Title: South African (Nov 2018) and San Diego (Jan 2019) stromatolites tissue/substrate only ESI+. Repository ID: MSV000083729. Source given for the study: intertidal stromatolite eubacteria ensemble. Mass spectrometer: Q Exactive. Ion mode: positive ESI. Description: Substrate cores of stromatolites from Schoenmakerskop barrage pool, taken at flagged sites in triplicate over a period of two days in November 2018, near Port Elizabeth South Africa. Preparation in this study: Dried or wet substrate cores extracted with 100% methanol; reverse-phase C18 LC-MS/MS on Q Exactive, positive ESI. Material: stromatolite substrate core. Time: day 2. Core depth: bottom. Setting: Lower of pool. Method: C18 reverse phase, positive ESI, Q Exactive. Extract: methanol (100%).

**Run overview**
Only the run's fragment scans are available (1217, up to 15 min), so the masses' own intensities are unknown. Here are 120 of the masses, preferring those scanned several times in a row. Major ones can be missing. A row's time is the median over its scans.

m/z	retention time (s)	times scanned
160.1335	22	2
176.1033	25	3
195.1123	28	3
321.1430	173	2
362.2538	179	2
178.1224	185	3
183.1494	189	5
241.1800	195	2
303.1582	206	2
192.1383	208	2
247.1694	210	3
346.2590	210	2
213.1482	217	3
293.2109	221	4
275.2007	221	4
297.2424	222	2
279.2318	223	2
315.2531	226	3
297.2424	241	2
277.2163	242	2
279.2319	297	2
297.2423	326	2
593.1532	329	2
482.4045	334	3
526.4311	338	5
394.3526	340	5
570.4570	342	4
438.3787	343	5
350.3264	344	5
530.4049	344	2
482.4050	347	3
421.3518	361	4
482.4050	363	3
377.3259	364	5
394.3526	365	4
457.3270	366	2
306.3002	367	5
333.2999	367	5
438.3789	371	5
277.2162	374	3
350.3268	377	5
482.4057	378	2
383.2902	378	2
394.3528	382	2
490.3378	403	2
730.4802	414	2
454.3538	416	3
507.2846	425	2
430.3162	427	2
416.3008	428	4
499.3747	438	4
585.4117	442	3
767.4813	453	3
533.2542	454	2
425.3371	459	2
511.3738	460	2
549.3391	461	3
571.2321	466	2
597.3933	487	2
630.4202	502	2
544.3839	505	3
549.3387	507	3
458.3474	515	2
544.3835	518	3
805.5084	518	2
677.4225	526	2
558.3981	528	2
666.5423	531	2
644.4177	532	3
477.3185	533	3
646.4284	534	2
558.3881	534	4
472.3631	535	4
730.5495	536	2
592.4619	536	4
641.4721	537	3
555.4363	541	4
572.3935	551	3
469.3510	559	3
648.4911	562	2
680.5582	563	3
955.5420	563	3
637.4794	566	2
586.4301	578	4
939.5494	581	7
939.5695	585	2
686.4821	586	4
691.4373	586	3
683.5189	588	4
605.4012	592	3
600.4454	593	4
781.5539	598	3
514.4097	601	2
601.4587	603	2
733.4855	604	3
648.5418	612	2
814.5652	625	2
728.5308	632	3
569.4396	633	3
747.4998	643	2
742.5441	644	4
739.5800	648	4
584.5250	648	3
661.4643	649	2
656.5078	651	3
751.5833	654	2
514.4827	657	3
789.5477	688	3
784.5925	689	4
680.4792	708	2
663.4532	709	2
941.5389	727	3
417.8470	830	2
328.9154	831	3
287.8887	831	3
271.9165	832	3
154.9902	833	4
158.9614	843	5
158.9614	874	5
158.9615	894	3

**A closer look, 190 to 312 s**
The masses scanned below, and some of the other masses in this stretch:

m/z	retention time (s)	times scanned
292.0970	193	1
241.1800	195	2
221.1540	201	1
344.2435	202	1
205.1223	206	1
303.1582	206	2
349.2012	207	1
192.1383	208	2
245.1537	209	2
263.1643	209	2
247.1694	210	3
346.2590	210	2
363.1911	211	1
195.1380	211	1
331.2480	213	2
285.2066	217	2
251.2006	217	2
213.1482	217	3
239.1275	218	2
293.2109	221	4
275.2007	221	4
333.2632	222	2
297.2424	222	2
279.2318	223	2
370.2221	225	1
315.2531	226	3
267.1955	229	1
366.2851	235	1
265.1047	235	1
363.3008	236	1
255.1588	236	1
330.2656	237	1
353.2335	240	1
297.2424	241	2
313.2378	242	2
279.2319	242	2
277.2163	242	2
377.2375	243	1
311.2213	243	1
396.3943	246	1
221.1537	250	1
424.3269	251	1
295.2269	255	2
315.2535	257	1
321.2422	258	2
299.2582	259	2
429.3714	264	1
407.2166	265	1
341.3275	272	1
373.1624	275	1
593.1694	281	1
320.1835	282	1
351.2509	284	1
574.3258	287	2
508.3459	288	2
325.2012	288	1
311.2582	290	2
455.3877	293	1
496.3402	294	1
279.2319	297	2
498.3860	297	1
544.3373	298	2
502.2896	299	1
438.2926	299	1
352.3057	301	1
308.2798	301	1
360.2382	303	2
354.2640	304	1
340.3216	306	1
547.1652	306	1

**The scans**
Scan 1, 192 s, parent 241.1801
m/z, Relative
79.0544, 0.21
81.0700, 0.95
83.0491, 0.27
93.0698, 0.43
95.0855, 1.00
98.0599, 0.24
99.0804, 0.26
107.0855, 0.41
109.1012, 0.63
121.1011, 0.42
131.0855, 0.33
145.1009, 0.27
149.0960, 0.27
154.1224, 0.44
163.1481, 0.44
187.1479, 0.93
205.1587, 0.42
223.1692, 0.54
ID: The ion is C14H25O3+. (p = 1.00)

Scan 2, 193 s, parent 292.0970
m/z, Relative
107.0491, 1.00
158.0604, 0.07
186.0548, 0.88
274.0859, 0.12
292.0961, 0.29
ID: Ion C18H14NO3+, likely [M+H]+ of C18H13NO3; structure open. (p = 0.77)

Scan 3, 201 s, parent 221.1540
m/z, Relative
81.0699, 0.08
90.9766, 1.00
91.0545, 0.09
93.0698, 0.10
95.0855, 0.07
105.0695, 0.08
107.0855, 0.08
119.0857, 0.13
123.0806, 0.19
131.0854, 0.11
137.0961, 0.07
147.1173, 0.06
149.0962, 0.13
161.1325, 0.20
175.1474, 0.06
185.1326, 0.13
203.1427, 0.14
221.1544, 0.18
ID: Assigned product ions: 161.1325 C12H17+, 123.0806 C8H11O+. The ion is C14H21O2+. (p = 1.00)

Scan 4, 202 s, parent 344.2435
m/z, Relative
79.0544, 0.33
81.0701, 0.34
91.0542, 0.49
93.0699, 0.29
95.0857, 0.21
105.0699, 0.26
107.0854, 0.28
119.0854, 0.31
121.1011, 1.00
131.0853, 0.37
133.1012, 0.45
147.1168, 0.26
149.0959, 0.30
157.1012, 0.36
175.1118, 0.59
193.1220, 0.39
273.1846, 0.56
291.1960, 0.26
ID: Peaks explained: 273.1846 C18H25O2+, 175.1118 C12H15O+, 133.1012 C10H13+, 131.0853 C10H11+, 121.1011 C9H13+, 91.0542 C7H7+. Ion C18H34NO5+, likely [M+NH4]+ of C18H30O5; structure open. (p = 0.93)

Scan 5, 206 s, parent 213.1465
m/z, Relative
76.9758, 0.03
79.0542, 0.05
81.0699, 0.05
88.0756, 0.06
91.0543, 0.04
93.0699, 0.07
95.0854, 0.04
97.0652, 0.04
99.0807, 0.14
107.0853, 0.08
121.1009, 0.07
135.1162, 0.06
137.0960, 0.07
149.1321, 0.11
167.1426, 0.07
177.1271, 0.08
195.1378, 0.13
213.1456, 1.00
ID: Fragments with one fitting formula: 149.1321 C11H17+, 137.0960 C9H13O+, 121.1009 C9H13+, 107.0853 C8H11+, 93.0699 C7H9+.

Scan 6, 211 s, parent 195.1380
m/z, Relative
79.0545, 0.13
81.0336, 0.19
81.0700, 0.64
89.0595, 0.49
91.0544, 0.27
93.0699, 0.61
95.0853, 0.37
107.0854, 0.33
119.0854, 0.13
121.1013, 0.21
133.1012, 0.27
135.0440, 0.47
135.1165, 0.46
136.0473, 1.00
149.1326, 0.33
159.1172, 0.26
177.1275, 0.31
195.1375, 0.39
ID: Assigned ions: 135.1165 C10H15+, 93.0699 C7H9+, 81.0700 C6H9+. The ion is C12H19O2+. (p = 1.00)

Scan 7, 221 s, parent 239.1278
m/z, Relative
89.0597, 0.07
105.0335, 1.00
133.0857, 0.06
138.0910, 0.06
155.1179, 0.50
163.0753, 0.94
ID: Ion C13H19O4+, likely [M+H]+ of C13H18O4; structure open. (p = 0.92) Class: Benzene and substituted derivatives. This scan alone may not settle the call.

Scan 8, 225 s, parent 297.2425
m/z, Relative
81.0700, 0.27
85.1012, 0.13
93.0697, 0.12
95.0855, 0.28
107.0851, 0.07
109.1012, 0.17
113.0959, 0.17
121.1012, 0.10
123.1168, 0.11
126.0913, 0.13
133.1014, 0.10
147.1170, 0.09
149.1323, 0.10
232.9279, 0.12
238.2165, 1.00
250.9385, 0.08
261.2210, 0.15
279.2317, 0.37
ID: Fragment formulas: 279.2317 C18H31O2+, 113.0959 C7H13O+, 95.0855 C7H11+, 81.0700 C6H9+. The ion is C18H33O3+. (p = 0.99)

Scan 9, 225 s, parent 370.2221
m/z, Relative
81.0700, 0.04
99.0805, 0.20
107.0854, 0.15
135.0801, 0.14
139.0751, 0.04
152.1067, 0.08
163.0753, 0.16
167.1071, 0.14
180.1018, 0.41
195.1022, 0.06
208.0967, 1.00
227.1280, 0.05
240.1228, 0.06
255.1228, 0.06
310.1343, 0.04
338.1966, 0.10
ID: Candidate ion formulas, none certain: C19H32NO6+ 0.87. Fragments with one fitting formula: 167.1071 C10H15O2+, 152.1067 C9H14NO+, 107.0854 C8H11+, 99.0805 C6H11O+.

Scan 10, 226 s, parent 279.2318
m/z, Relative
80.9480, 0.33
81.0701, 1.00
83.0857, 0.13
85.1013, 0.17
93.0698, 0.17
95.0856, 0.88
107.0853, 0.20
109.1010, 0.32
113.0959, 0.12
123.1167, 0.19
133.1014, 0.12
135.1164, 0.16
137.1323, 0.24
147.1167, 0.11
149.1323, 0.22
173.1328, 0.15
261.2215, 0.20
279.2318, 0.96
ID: Probably FA 18:3, C18H30O2, as [M+H]+. (p = 0.81)

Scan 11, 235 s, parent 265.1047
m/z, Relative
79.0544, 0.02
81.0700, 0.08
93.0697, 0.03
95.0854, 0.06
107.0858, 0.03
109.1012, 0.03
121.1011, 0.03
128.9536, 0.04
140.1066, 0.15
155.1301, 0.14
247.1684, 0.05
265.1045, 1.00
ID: Fragments with one fitting formula: 121.1011 C9H13+, 109.1012 C8H13+, 107.0858 C8H11+, 95.0854 C7H11+, 81.0700 C6H9+.

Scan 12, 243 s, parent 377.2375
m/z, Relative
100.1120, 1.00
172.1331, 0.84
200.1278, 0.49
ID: Fragments with one fitting formula: 172.1331 C9H18NO2+, 100.1120 C6H14N+.

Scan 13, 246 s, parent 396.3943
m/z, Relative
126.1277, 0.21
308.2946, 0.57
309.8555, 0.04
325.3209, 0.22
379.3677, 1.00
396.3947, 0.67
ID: Peaks explained: 379.3677 C24H47N2O+, 325.3209 C20H41N2O+, 308.2946 C20H38NO+, 126.1277 C8H16N+. Ion C24H50N3O+, likely [M+H]+ of C24H49N3O; structure open. (p = 0.96) Class: Carboximidic acids and derivatives.

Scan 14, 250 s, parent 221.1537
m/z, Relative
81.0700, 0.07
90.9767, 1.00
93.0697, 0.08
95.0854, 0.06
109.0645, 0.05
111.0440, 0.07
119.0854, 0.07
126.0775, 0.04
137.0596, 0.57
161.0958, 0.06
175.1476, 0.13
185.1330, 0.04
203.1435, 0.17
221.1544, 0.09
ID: The ion is C14H21O2+. Much of the strong signal is not assigned to this ion.

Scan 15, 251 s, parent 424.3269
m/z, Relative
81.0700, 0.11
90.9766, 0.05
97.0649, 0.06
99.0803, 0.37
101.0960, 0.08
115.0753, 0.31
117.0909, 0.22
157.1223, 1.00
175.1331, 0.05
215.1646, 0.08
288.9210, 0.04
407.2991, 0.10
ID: Fragment formulas: 407.2991 C21H43O7+, 157.1223 C9H17O2+, 117.0909 C6H13O2+, 115.0753 C6H11O2+, 99.0803 C6H11O+, 81.0700 C6H9+. [M+NH4]+ of C21H42O7; best candidate, uncertain: C=CCOCC(C)OCC(C)OCC(C)OCC(C)OCC(C)OCC(C)O. (p = 0.63). Class: Organooxygen compounds.
Structure candidates for C21H42O7 [M+NH4]+, most likely first: C=CCOCC(C)OCC(C)OCC(C)OCC(C)OCC(C)OCC(C)O, p=63%; other, p=37%

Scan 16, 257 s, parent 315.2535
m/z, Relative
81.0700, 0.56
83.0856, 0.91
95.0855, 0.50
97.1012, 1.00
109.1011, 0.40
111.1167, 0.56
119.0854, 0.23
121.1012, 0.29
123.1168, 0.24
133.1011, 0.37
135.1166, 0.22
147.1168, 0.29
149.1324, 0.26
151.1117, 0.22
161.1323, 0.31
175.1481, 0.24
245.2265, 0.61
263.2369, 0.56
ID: Ion C18H35O4+, likely [M+H]+ of C18H34O4; structure open. (p = 0.79)

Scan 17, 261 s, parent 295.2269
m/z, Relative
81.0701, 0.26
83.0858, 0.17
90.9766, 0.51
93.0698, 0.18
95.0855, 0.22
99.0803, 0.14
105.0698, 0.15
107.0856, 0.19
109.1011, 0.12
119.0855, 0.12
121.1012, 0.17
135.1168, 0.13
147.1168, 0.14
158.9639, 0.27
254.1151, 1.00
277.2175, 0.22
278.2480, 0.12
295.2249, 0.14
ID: The ion is C18H31O3+. (p = 0.99)

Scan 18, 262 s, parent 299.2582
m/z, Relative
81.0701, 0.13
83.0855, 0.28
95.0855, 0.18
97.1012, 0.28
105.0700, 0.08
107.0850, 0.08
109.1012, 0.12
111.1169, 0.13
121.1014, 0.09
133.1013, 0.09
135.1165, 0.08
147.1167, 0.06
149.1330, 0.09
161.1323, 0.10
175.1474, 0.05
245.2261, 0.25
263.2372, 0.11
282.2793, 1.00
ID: Fragment formulas: 245.2261 C18H29+, 97.1012 C7H13+, 95.0855 C7H11+, 83.0855 C6H11+. The ion is C18H35O3+. (p = 0.99)

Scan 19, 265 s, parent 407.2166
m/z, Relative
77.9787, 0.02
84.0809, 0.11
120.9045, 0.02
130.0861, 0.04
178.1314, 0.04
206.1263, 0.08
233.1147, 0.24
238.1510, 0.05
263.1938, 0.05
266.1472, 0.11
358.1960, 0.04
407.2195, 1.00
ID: Fragments with one fitting formula: 130.0861 C6H12NO2+, 84.0809 C5H10N+. Commonly read as 84.0809 (lysine or pipecolate immonium), though other structures fit.

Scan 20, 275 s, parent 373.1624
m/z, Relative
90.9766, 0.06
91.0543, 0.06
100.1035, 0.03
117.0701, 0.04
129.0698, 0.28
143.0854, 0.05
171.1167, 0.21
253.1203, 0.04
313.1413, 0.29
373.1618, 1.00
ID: Assigned product ions: 313.1413 C17H22NaO4+, 129.0698 C10H9+. Ion C19H26NaO6+, likely [M+Na]+ of C19H26O6; structure open. (p = 0.74)

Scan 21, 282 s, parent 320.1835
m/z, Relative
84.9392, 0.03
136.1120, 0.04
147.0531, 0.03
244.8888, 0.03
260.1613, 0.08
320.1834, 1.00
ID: Tentative composition C16H27NNaO4+. (p = 0.88)

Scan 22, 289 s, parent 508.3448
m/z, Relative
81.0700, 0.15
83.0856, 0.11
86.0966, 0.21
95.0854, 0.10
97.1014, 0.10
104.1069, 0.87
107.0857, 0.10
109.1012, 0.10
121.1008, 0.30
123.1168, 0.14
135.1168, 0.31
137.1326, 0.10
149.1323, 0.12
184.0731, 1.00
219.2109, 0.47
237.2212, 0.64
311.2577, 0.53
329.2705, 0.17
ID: Candidate ion formulas, none certain: C29H50NO4S+ 0.84. The first would be C29H49NO4S as [M+H]+. Assuming C29H50NO4S+: fragment formulas: 311.2577 C19H35O3+, 237.2212 C16H29O+, 219.2109 C16H27+, 135.1168 C10H15+, 121.1008 C9H13+, 104.1069 C5H14NO+.

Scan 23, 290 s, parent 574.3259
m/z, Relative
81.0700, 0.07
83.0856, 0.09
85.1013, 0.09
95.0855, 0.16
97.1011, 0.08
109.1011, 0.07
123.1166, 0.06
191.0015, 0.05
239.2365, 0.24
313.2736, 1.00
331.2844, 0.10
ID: A weak lead: SQMG 16:0, C25H48O11S, [M+NH4]+. (p = 0.59)

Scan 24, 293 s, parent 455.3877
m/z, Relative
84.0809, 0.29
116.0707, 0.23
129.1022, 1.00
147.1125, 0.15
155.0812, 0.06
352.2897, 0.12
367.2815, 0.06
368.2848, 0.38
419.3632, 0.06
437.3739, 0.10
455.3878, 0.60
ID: Fragments with one fitting formula: 155.0812 C7H11N2O2+, 147.1125 C6H15N2O2+, 129.1022 C6H13N2O+, 116.0707 C5H10NO2+, 84.0809 C5H10N+. Commonly read as 84.0809 (lysine or pipecolate immonium), though other structures fit.

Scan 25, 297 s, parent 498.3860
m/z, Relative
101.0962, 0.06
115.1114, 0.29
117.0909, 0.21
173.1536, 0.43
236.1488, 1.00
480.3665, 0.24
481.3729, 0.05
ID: Fragments with one fitting formula: 173.1536 C10H21O2+, 117.0909 C6H13O2+, 101.0962 C6H13O+.

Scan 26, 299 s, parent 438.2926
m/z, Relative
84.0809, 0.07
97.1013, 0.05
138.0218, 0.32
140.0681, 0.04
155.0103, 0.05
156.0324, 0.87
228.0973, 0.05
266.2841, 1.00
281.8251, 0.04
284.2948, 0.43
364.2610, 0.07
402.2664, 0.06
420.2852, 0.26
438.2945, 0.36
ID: Fragments with one fitting formula: 97.1013 C7H13+, 84.0809 C5H10N+.

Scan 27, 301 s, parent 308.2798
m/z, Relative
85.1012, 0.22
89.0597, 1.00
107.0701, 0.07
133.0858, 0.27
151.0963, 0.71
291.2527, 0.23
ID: [M+NH4]+ of C16H34O4; a weak lead is 2-[2-(2-decoxyethoxy)ethoxy]ethanol, CCCCCCCCCCOCCOCCOCCO or something close to it. (p = 0.56) Class: Organooxygen compounds.

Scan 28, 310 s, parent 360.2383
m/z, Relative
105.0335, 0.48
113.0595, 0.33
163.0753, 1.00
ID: Candidate ion formulas, none certain: C18H34NO6+ 0.75. Assuming C18H34NO6+: peaks explained: 163.0753 C10H11O2+, 113.0595 C6H9O2+, 105.0335 C7H5O+.

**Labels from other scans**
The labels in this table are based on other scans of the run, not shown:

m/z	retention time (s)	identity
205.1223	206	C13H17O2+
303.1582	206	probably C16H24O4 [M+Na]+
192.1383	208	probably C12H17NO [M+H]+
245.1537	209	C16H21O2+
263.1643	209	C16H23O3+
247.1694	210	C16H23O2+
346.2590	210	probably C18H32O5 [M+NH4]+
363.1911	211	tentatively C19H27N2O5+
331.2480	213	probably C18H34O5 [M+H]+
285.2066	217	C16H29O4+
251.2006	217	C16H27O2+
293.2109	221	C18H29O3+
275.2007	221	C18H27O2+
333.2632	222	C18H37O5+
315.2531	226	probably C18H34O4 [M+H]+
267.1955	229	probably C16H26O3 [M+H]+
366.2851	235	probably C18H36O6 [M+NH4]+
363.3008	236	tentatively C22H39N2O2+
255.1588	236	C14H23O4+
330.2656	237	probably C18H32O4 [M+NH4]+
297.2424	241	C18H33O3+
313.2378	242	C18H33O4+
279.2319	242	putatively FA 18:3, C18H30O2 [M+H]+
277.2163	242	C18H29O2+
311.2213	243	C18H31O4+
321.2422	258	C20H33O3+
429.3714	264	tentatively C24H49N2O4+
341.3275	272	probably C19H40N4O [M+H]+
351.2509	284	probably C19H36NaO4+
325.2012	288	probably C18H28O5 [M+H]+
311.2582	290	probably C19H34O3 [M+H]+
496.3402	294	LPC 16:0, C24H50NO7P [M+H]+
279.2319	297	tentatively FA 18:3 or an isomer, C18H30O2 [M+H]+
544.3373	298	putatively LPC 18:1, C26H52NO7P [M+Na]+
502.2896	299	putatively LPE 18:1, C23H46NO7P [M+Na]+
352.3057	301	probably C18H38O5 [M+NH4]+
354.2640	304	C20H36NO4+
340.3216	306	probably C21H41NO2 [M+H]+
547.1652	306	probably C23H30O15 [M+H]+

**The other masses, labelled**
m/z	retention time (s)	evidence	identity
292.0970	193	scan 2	probably C18H13NO3 [M+H]+
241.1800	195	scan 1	C14H25O3+
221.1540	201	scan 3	C14H21O2+
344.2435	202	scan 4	probably C18H30O5 [M+NH4]+
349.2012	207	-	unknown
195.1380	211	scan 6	C12H19O2+
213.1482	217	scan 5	unknown
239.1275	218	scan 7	probably C13H18O4 [M+H]+
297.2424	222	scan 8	C18H33O3+
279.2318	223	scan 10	likely FA 18:3, C18H30O2 [M+H]+
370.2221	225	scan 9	unknown
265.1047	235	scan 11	unknown
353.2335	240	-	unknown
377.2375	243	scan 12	unknown
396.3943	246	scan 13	probably C24H49N3O [M+H]+
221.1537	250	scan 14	probably C14H21O2+ (the spectrum may be mixed)
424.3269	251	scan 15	tentatively C=CCOCC(C)OCC(C)OCC(C)OCC(C)OCC(C)OCC(C)O, C21H42O7 [M+NH4]+, usually a lab contaminant
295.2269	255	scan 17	C18H31O3+
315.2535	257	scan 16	probably C18H34O4 [M+H]+
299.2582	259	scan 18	C18H35O3+
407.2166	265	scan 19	unknown
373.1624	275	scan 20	probably C19H26O6 [M+Na]+
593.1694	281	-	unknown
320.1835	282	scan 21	tentatively C16H27NNaO4+
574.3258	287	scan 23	tentatively SQMG 16:0, C25H48O11S [M+NH4]+
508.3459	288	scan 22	unknown
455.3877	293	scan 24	unknown
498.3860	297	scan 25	unknown
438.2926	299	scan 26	unknown
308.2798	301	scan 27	tentatively 2-[2-(2-decoxyethoxy)ethoxy]ethanol or an isomer, C16H34O4 [M+NH4]+, usually a lab contaminant
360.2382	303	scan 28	unknown